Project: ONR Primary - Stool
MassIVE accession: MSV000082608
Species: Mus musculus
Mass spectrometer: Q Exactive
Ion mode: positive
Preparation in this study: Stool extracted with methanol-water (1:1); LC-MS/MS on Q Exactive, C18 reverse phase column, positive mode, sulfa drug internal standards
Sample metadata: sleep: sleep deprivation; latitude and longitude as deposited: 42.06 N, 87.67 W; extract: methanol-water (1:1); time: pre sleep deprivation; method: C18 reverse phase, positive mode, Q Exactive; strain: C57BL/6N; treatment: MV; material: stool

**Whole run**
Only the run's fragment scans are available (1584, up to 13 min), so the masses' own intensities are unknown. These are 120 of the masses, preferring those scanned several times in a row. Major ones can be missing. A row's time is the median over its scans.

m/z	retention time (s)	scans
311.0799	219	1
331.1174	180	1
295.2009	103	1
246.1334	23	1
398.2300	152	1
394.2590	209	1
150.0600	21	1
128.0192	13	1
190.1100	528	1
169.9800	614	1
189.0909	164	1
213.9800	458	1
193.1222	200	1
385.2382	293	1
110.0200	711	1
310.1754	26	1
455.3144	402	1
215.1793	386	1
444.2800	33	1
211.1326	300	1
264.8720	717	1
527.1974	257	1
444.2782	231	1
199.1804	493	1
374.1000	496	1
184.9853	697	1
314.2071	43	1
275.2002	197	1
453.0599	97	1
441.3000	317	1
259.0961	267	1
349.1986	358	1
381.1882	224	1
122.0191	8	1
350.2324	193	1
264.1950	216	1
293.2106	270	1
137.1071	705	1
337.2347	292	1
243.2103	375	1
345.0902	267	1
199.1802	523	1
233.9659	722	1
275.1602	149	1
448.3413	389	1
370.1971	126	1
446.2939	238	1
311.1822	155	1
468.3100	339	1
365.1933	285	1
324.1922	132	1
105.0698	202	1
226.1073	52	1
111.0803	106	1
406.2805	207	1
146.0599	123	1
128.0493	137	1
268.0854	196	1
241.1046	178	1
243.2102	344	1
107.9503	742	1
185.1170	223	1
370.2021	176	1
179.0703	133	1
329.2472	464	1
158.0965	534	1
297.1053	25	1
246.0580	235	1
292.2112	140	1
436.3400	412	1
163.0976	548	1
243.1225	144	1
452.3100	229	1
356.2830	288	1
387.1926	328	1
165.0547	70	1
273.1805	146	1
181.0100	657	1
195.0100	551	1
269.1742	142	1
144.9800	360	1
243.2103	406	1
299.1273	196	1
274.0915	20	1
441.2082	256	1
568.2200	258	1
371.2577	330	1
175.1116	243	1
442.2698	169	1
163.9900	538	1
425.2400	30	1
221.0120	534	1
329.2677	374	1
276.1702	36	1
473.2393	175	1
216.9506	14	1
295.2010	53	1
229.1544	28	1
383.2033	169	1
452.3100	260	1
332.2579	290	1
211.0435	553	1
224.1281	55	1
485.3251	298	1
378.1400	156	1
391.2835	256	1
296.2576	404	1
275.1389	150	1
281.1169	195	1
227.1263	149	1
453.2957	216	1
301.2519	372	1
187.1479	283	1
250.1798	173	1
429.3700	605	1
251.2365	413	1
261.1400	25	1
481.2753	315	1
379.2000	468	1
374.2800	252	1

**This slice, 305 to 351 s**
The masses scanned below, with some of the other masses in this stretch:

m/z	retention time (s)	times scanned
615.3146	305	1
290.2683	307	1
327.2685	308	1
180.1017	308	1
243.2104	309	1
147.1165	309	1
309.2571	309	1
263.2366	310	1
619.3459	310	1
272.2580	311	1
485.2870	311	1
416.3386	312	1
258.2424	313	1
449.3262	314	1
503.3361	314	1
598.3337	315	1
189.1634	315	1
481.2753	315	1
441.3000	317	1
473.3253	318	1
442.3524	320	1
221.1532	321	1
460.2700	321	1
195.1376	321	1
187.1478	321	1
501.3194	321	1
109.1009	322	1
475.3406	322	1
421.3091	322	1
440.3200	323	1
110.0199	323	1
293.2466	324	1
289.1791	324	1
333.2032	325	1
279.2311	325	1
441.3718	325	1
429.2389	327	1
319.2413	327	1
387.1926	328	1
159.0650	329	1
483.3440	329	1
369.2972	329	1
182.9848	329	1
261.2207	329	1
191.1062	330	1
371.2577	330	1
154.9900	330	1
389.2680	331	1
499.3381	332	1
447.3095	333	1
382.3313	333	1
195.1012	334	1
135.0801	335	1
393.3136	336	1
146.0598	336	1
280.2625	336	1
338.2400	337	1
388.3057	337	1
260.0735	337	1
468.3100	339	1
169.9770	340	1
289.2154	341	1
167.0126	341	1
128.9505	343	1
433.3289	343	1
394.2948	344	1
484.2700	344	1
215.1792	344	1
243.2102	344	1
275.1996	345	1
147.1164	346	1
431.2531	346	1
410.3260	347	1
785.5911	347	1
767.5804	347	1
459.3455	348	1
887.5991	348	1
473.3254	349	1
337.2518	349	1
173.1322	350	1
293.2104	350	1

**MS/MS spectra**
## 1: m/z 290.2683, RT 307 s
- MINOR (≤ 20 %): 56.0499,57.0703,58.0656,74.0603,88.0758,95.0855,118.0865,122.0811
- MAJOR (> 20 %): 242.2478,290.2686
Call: The ion is C16H36NO3+. (p = 0.99). Likely class: Organonitrogen compounds.
Peaks:
  290.2686 C16H36NO3+ (precursor)
  242.2478 C15H32NO+ (loss of CH4O2)
  122.0811 C4H12NO3+ (loss of C12H24)
  118.0865 C5H12NO2+ (loss of C11H24O)
  95.0855 C7H11+
  88.0758 C4H10NO+
  74.0603 C3H8NO+
  58.0656 C3H8N+
  57.0703 C4H9+
  56.0499 C3H6N+

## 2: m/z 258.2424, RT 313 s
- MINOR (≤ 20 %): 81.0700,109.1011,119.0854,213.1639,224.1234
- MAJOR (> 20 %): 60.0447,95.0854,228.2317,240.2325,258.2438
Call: The ion is C15H32NO2+. (p = 1.00).
Peaks:
  258.2438 C15H32NO2+ (precursor)
  240.2325 C15H30NO+ (loss of H2O)
  228.2317 C14H30NO+ (loss of CH2O)
  119.0854 C9H11+
  109.1011 C8H13+
  95.0854 C7H11+
  81.0700 C6H9+
  60.0447 C2H6NO+ (loss of C13H26O)

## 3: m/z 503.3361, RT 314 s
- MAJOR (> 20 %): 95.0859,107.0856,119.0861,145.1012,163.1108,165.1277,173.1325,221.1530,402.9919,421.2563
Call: The ion is C30H47O6+. (p = 0.97).
Peaks:
  221.1530 C14H21O2+
  173.1325 C13H17+
  165.1277 C11H17O+
  163.1108 C11H15O+
  145.1012 C11H13+
  119.0861 C9H11+
  107.0856 C8H11+
  95.0859 C7H11+
Structure candidates for C30H46O6 [M+H]+, most likely first:
  ilexgeninA, CC1CCC2(C(=O)O)CCC3(C)C(=CCC4C5(C)CCC(O)C(C)(C(=O)O)C5CCC43C)C2C1(C)O, p=0.15
  Medicagenic acid, CC1(C)CCC2(C(=O)O)CCC3(C)C(=CCC4C5(C)CC(O)C(O)C(C)(C(=O)O)C5CCC43C)C2C1, p=0.10
  CC1(C(=O)O)CCC2(C)CCC3(C)C(=CC(=O)C4C(C)(CCC(=O)O)C(C(C)(C)O)CCC43C)C2C1, p=0.03
  something else, p=0.72

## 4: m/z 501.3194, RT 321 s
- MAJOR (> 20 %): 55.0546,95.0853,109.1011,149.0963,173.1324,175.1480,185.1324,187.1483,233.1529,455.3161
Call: The ion is C30H45O6+. (p = 1.00). Likely class: Prenol lipids.
Peaks:
  455.3161 C29H43O4+ (loss of CH2O2)
  233.1529 C15H21O2+
  187.1483 C14H19+
  185.1324 C14H17+
  175.1480 C13H19+
  173.1324 C13H17+
  149.0963 C10H13O+
  109.1011 C8H13+
  95.0853 C7H11+
  55.0546 C4H7+

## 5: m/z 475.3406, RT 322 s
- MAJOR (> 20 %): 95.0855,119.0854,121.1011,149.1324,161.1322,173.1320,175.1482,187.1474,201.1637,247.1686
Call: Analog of ilexgeninA (CC1CCC2(C(=O)O)CCC3(C)C(=CCC4C5(C)CCC(O)C(C)(C(=O)O)C5CCC43C)C2C1(C)O); mass difference -27.9949, -CO. Formula C29H46O5, [M+H]+. The formula is firmer than the structure.
Peaks:
  247.1686 C16H23O2+
  201.1637 C15H21+
  187.1474 C14H19+
  175.1482 C13H19+
  173.1320 C13H17+
  161.1322 C12H17+
  149.1324 C11H17+
  121.1011 C9H13+
  119.0854 C9H11+
  95.0855 C7H11+

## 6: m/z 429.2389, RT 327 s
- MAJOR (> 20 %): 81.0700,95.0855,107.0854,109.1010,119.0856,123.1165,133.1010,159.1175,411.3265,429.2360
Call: Small ions: 133.1010 C10H13+, 123.1165 C9H15+, 119.0856 C9H11+, 109.1010 C8H13+, 107.0854 C8H11+, 95.0855 C7H11+, 81.0700 C6H9+.

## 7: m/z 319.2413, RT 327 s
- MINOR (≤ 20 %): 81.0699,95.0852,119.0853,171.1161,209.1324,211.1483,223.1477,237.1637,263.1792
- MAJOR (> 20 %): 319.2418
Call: The ion is C24H31+. (p = 0.90).
Peaks:
  319.2418 C24H31+ (precursor)
  263.1792 C20H23+ (loss of C4H8)
  237.1637 C18H21+ (loss of C6H10)
  223.1477 C17H19+ (loss of C7H12)
  211.1483 C16H19+ (loss of C8H12)
  209.1324 C16H17+ (loss of C8H14)
  171.1161 C13H15+ (loss of C11H16)
  119.0853 C9H11+
  95.0852 C7H11+
  81.0699 C6H9+

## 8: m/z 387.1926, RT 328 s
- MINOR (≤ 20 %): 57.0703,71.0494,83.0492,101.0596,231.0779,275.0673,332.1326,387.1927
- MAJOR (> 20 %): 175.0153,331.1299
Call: Tentative composition C21H27N2O5+. (p = 0.75).
Peaks:
  387.1927 C21H27N2O5+ (precursor)
  331.1299 C17H19N2O5+ (loss of C4H8)
  101.0596 C5H9O2+
  83.0492 C5H7O+
  71.0494 C4H7O+
  57.0703 C4H9+

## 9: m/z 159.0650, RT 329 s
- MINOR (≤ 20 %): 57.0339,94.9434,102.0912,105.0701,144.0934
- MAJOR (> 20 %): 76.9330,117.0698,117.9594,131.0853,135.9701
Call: Reads as inorganic or metal-containing ion. This scan alone may not settle the call. (p = 0.78)

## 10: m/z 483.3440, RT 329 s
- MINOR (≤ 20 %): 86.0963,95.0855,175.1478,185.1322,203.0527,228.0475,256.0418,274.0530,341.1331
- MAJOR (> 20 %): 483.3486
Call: Small ions: 95.0855 C7H11+, 86.0963 C5H12N+. Often a marker: 86.0963 (leucine or isoleucine immonium); isomers are possible.

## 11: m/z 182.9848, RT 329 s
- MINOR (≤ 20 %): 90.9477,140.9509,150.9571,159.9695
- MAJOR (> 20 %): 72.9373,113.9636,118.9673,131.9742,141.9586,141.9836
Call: Reads as inorganic or metal-containing ion. (p = 0.80)

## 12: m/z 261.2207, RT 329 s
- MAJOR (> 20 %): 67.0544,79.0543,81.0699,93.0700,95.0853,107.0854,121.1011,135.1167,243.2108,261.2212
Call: A weak lead: FA 18:3, C18H30O2, [M+H-H2O]+. (p = 0.53).
Peaks:
  261.2212 C18H29O+ (precursor)
  243.2108 C18H27+ (loss of H2O)
  135.1167 C10H15+ (loss of C8H14O)
  121.1011 C9H13+ (loss of C9H16O)
  107.0854 C8H11+ (loss of C10H18O)
  95.0853 C7H11+ (loss of C11H18O)
  93.0700 C7H9+ (loss of C11H20O)
  81.0699 C6H9+ (loss of C12H20O)
  79.0543 C6H7+ (loss of C12H22O)
  67.0544 C5H7+ (loss of C13H22O)

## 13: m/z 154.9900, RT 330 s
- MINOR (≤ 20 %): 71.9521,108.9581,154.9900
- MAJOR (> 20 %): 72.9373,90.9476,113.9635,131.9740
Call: Reads as inorganic or metal-containing ion. (p = 0.80)

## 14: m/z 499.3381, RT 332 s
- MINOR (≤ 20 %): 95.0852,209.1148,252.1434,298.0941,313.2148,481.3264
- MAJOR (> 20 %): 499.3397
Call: Ion C29H48NaO5+, likely [M+Na]+ of C29H48O5; structure open. (p = 0.97). Likely class: Steroids and steroid derivatives.
Peaks:
  499.3397 C29H48NaO5+ (precursor)
  209.1148 C10H18NaO3+
  95.0852 C7H11+
Structure candidates for C29H48O5 [M+Na]+, most likely first:
  CCC1(O)C2C(CC3C4CCC5CC(O)CCC5(C)C4C(O)CC32C)OC12CC(C)C(C)(C)O2, p=0.12
  CCC1(CC)CCC2(OC3CC4C5CCC6CC(O)CCC6(C)C5C(O)CC4(C)C3C2(C)O)O1, p=0.07
  CC12CCC(O)CC1CCC1C3CC4OC5(CC(C)(C)C(C)(C)O5)C(C)(O)C4C3(C)CC(O)C12, p=0.03
  something else, p=0.78

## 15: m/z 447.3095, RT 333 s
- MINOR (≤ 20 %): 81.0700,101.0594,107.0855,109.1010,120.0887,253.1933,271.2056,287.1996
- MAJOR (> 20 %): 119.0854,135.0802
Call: The ion is C27H43O5+. This scan alone may not settle the call. (p = 0.95).
Peaks:
  287.1996 C19H27O2+ (loss of C8H16O3)
  271.2056 C19H27O+ (loss of C8H16O4)
  135.0802 C9H11O+
  119.0854 C9H11+
  109.1010 C8H13+
  107.0855 C8H11+
  101.0594 C5H9O2+
  81.0700 C6H9+

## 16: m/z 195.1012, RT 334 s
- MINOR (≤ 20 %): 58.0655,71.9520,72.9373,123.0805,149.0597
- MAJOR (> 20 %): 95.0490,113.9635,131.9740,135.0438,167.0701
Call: Ion C11H15O3+, likely [M+H]+ of C11H14O3; structure open. Much of the strong signal is not assigned to this ion.

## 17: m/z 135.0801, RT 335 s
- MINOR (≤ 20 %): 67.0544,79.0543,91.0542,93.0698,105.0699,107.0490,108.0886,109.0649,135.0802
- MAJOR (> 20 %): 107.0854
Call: The ion is C9H11O+. (p = 1.00). Likely class: Benzene and substituted derivatives.
Peaks:
  135.0802 C9H11O+ (precursor)
  107.0854 C8H11+ (loss of CO)
  107.0490 C7H7O+ (loss of C2H4)
  105.0699 C8H9+ (loss of CH2O)
  93.0698 C7H9+ (loss of C2H2O)
  91.0542 C7H7+ (loss of C2H4O)
  79.0543 C6H7+ (loss of C3H4O)

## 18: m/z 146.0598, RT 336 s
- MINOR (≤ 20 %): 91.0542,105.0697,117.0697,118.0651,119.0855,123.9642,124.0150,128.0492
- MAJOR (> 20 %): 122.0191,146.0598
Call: The ion is C9H8NO+.

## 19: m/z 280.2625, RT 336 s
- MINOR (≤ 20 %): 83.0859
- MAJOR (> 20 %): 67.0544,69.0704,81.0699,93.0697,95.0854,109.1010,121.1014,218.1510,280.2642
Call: A weak lead: SPB 18:2;O2, C18H35NO2, [M+H-H2O]+. (p = 0.64).
Peaks:
  280.2642 C18H34NO+ (precursor)
  121.1014 C9H13+ (loss of C9H21NO)
  109.1010 C8H13+ (loss of C10H21NO)
  95.0854 C7H11+ (loss of C11H23NO)
  93.0697 C7H9+ (loss of C11H25NO)
  83.0859 C6H11+ (loss of C12H23NO)
  81.0699 C6H9+ (loss of C12H25NO)
  69.0704 C5H9+
  67.0544 C5H7+

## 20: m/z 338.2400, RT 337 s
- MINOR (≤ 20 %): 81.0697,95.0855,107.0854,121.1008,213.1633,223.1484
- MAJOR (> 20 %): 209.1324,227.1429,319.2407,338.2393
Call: Tentative composition C20H33O4+. What was isolated is the M+1 isotope of that ion.

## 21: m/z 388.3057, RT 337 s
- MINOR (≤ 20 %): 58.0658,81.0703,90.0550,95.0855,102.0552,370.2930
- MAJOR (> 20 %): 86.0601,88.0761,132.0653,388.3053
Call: Ion C21H42NO5+, likely [M+H]+ of C21H41NO5; structure open. (p = 0.82).
Peaks:
  388.3053 C21H42NO5+ (precursor)
  132.0653 C5H10NO3+
  102.0552 C4H8NO2+
  95.0855 C7H11+
  90.0550 C3H8NO2+
  88.0761 C4H10NO+
  86.0601 C4H8NO+
  81.0703 C6H9+
  58.0658 C3H8N+

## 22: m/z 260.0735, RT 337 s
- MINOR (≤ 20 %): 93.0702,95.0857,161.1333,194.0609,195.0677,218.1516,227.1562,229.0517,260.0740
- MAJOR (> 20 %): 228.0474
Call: Ion C14H14NO2S+, likely [M+H]+ of C14H13NO2S; structure open. (p = 0.90).
Peaks:
  260.0740 C14H14NO2S+ (precursor)
  228.0474 C13H10NOS+ (loss of CH4O)
  93.0702 C7H9+ (loss of C7H5NO2S)

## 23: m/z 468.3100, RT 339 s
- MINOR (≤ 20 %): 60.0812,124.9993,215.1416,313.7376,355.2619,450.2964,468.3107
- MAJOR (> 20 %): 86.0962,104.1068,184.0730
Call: C22H47NO7P, seen as [M]+: LPC 14:0. Compound class: lysophosphatidylcholine.
Peaks:
  468.3107 C22H47NO7P+ (precursor)
  450.2964 C22H45NO6P+ (loss of H2O)
  184.0730 C5H15NO4P+
  124.9993 C2H6O4P+
  104.1068 C5H14NO+
  86.0962 C5H12N+
  60.0812 C3H10N+

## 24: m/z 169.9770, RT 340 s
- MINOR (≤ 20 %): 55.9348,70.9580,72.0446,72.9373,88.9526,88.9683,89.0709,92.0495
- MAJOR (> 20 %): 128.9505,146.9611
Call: Reads as inorganic or metal-containing ion. (p = 0.80)

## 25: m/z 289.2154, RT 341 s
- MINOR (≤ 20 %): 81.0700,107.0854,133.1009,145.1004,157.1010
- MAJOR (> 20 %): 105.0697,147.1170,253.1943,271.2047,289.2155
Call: The ion is C19H29O2+. (p = 1.00).
Peaks:
  289.2155 C19H29O2+ (precursor)
  271.2047 C19H27O+ (loss of H2O)
  253.1943 C19H25+ (loss of 2 H2O)
  157.1010 C12H13+ (loss of C7H16O2)
  147.1170 C11H15+ (loss of C8H14O2)
  145.1004 C11H13+ (loss of C8H16O2)
  133.1009 C10H13+ (loss of C9H16O2)
  107.0854 C8H11+ (loss of C11H18O2)
  105.0697 C8H9+ (loss of C11H20O2)
  81.0700 C6H9+

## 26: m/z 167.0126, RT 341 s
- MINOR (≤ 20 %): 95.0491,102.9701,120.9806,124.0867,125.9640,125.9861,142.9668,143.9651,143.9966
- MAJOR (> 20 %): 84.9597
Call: Reads as inorganic or metal-containing ion. (p = 0.80)

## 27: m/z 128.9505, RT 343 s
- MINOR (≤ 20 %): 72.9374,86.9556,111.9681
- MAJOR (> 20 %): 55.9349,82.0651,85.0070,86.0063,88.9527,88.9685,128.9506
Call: Reads as inorganic or metal-containing ion. (p = 0.80)

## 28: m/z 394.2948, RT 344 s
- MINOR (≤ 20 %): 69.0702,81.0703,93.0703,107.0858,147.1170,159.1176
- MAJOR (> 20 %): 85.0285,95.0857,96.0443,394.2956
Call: Tentative composition C23H40NO4+. (p = 0.79).
Peaks:
  394.2956 C23H40NO4+ (precursor)
  159.1176 C12H15+
  147.1170 C11H15+
  107.0858 C8H11+
  96.0443 C5H6NO+
  95.0857 C7H11+
  93.0703 C7H9+
  85.0285 C4H5O2+
  81.0703 C6H9+
  69.0702 C5H9+

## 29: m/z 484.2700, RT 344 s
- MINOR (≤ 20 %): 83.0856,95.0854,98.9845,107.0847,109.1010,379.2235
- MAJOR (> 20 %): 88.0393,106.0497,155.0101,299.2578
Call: Formula candidates: C23H43NNaO6S+, score 0.10. Small ions: 109.1010 C8H13+, 106.0497 C3H8NO3+, 95.0854 C7H11+, 88.0393 C3H6NO2+, 83.0856 C6H11+.

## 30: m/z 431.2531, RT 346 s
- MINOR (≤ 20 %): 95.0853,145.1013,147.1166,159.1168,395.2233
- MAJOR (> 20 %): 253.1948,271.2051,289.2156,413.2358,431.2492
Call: Small ions: 159.1168 C12H15+, 147.1166 C11H15+, 145.1013 C11H13+, 95.0853 C7H11+.

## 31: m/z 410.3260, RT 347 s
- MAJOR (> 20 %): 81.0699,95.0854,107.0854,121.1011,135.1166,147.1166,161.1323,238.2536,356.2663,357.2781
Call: The ion is C24H44NO4+. (p = 0.99). Likely class: Steroids and steroid derivatives.
Peaks:
  357.2781 C24H37O2+ (loss of 2 H2O + NH3)
  238.2536 C16H32N+ (loss of C8H12O4)
  161.1323 C12H17+
  147.1166 C11H15+
  135.1166 C10H15+
  121.1011 C9H13+
  107.0854 C8H11+
  95.0854 C7H11+
  81.0699 C6H9+

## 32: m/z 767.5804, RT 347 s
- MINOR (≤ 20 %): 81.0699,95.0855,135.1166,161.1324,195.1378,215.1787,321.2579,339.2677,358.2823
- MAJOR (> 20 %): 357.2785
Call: [M+H]+ of C48H78O7; a weak lead is CC(CCC(=O)OC1CCC2(C)C(CCC3C2CC(O)C2(C)C(C(C)CCC(=O)O)CCC32)C1)C1CCC2C3CCC4CC(O)CCC4(C)C3CC(O)C12C or something close to it. (p = 0.51). Likely class: Steroids and steroid derivatives.
Peaks:
  357.2785 C24H37O2+
  339.2677 C24H35O+
  321.2579 C24H33+
  215.1787 C16H23+
  195.1378 C12H19O2+
  161.1324 C12H17+
  135.1166 C10H15+
  95.0855 C7H11+
  81.0699 C6H9+

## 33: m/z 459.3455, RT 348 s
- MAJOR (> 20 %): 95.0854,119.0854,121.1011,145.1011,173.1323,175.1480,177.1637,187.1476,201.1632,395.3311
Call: Ion C29H47O4+, likely [M+H]+ of C29H46O4; structure open. (p = 0.96). Likely class: Prenol lipids.
Peaks:
  395.3311 C28H43O+ (loss of CH2O2 + H2O)
  201.1632 C15H21+
  187.1476 C14H19+
  177.1637 C13H21+
  175.1480 C13H19+
  173.1323 C13H17+
  145.1011 C11H13+
  121.1011 C9H13+
  119.0854 C9H11+
  95.0854 C7H11+

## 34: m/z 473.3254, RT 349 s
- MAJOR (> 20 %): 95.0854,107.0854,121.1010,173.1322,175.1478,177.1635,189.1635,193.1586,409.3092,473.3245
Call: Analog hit: Platanic acid | CC(=O)C1CCC2(C(=O)O)CCC3(C)C(CCC4C5(C)CCC(O)C(C)(C)C5CCC43C)C12 | [M+H]+ | delta +13.9793 | +O -H2. That gives C29H44O5 ([M+H]+). The link is tentative.
Peaks:
  473.3245 C29H45O5+ (precursor)
  409.3092 C28H41O2+ (loss of CH2O2 + H2O)
  189.1635 C14H21+
  177.1635 C13H21+
  175.1478 C13H19+
  173.1322 C13H17+
  121.1010 C9H13+
  107.0854 C8H11+
  95.0854 C7H11+

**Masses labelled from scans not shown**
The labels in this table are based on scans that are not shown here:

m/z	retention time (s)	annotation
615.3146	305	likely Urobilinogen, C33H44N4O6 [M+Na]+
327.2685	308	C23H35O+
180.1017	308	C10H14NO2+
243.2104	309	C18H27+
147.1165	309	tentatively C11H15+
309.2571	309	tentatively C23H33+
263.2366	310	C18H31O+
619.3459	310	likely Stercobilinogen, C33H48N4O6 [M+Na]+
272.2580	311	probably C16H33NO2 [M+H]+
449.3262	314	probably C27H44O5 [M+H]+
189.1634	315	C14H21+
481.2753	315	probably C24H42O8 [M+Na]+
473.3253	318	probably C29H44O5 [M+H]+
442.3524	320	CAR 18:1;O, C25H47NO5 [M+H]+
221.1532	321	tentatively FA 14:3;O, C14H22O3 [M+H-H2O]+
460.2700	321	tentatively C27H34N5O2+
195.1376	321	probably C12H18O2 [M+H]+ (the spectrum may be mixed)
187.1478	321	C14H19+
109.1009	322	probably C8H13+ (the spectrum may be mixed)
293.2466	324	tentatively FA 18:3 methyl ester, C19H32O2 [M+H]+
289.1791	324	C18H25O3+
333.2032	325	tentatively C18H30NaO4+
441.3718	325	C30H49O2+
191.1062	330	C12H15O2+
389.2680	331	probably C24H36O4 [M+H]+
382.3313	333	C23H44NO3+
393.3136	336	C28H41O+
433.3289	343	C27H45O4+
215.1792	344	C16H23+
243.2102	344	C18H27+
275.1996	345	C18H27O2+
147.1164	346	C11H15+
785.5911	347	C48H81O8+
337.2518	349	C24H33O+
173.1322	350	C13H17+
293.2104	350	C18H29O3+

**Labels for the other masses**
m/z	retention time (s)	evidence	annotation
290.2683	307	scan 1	C16H36NO3+
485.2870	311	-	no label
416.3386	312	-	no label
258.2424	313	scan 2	C15H32NO2+
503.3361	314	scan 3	C30H47O6+
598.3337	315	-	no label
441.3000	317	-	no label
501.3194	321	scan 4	C30H45O6+
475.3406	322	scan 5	probably C29H46O5 [M+H]+
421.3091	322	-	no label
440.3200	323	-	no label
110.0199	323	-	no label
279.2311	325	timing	probably [M+H]+ of the molecule that gives 261.2207 (tentatively FA 18:3)
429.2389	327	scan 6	no label
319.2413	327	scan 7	C24H31+
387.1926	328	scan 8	tentatively C21H27N2O5+
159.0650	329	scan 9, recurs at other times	probably an inorganic or metal-containing ion (perhaps background, or a peak's tail)
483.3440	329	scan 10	no label
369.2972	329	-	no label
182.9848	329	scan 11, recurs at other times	probably an inorganic or metal-containing ion (perhaps background, or a peak's tail)
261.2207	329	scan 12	tentatively FA 18:3, C18H30O2 [M+H-H2O]+
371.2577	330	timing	probably [M+H-H2O]+ of the molecule that gives 389.2680 (C24H36O4)
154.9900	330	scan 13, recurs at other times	probably an inorganic or metal-containing ion (perhaps background, or a peak's tail)
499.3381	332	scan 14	probably C29H48O5 [M+Na]+
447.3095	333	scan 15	probably C27H43O5+
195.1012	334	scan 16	probably C11H14O3 [M+H]+ (the spectrum may be mixed)
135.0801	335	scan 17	C9H11O+
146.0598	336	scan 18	probably C9H8NO+
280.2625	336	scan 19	tentatively SPB 18:2;O2, C18H35NO2 [M+H-H2O]+
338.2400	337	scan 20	perhaps an isotope peak of C20H33O4+
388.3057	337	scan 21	probably C21H41NO5 [M+H]+
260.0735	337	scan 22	probably C14H13NO2S [M+H]+
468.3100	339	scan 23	putatively LPC 14:0, C22H47NO7P [M]+
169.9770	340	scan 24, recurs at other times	probably an inorganic or metal-containing ion (perhaps background, or a peak's tail)
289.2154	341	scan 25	C19H29O2+
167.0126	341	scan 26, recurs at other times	probably an inorganic or metal-containing ion (perhaps background, or a peak's tail)
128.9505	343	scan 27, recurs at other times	probably an inorganic or metal-containing ion (perhaps background, or a peak's tail)
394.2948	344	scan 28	tentatively C23H40NO4+
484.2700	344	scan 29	no label
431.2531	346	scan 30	no label
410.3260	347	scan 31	C24H44NO4+
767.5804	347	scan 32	tentatively CC(CCC(=O)OC1CCC2(C)C(CCC3C2CC(O)C2(C)C(C(C)CCC(=O)O)CCC32)C1)C1CCC2C3CCC4CC(O)CCC4(C)C3CC(O)C12C or an isomer, C48H78O7 [M+H]+
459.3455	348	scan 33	probably C29H46O4 [M+H]+
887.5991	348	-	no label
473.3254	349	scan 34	probably C29H44O5 [M+H]+

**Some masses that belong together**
- At 329 s, 2 masses probably come from one molecule, tentatively FA 18:3 (C18H30O2): 261.2207 [M+H-H2O]+ and 279.2311 [M+H]+.
- At 331 s, 2 masses probably come from one molecule, C24H36O4: 389.2680 [M+H]+ and 371.2577 [M+H-H2O]+.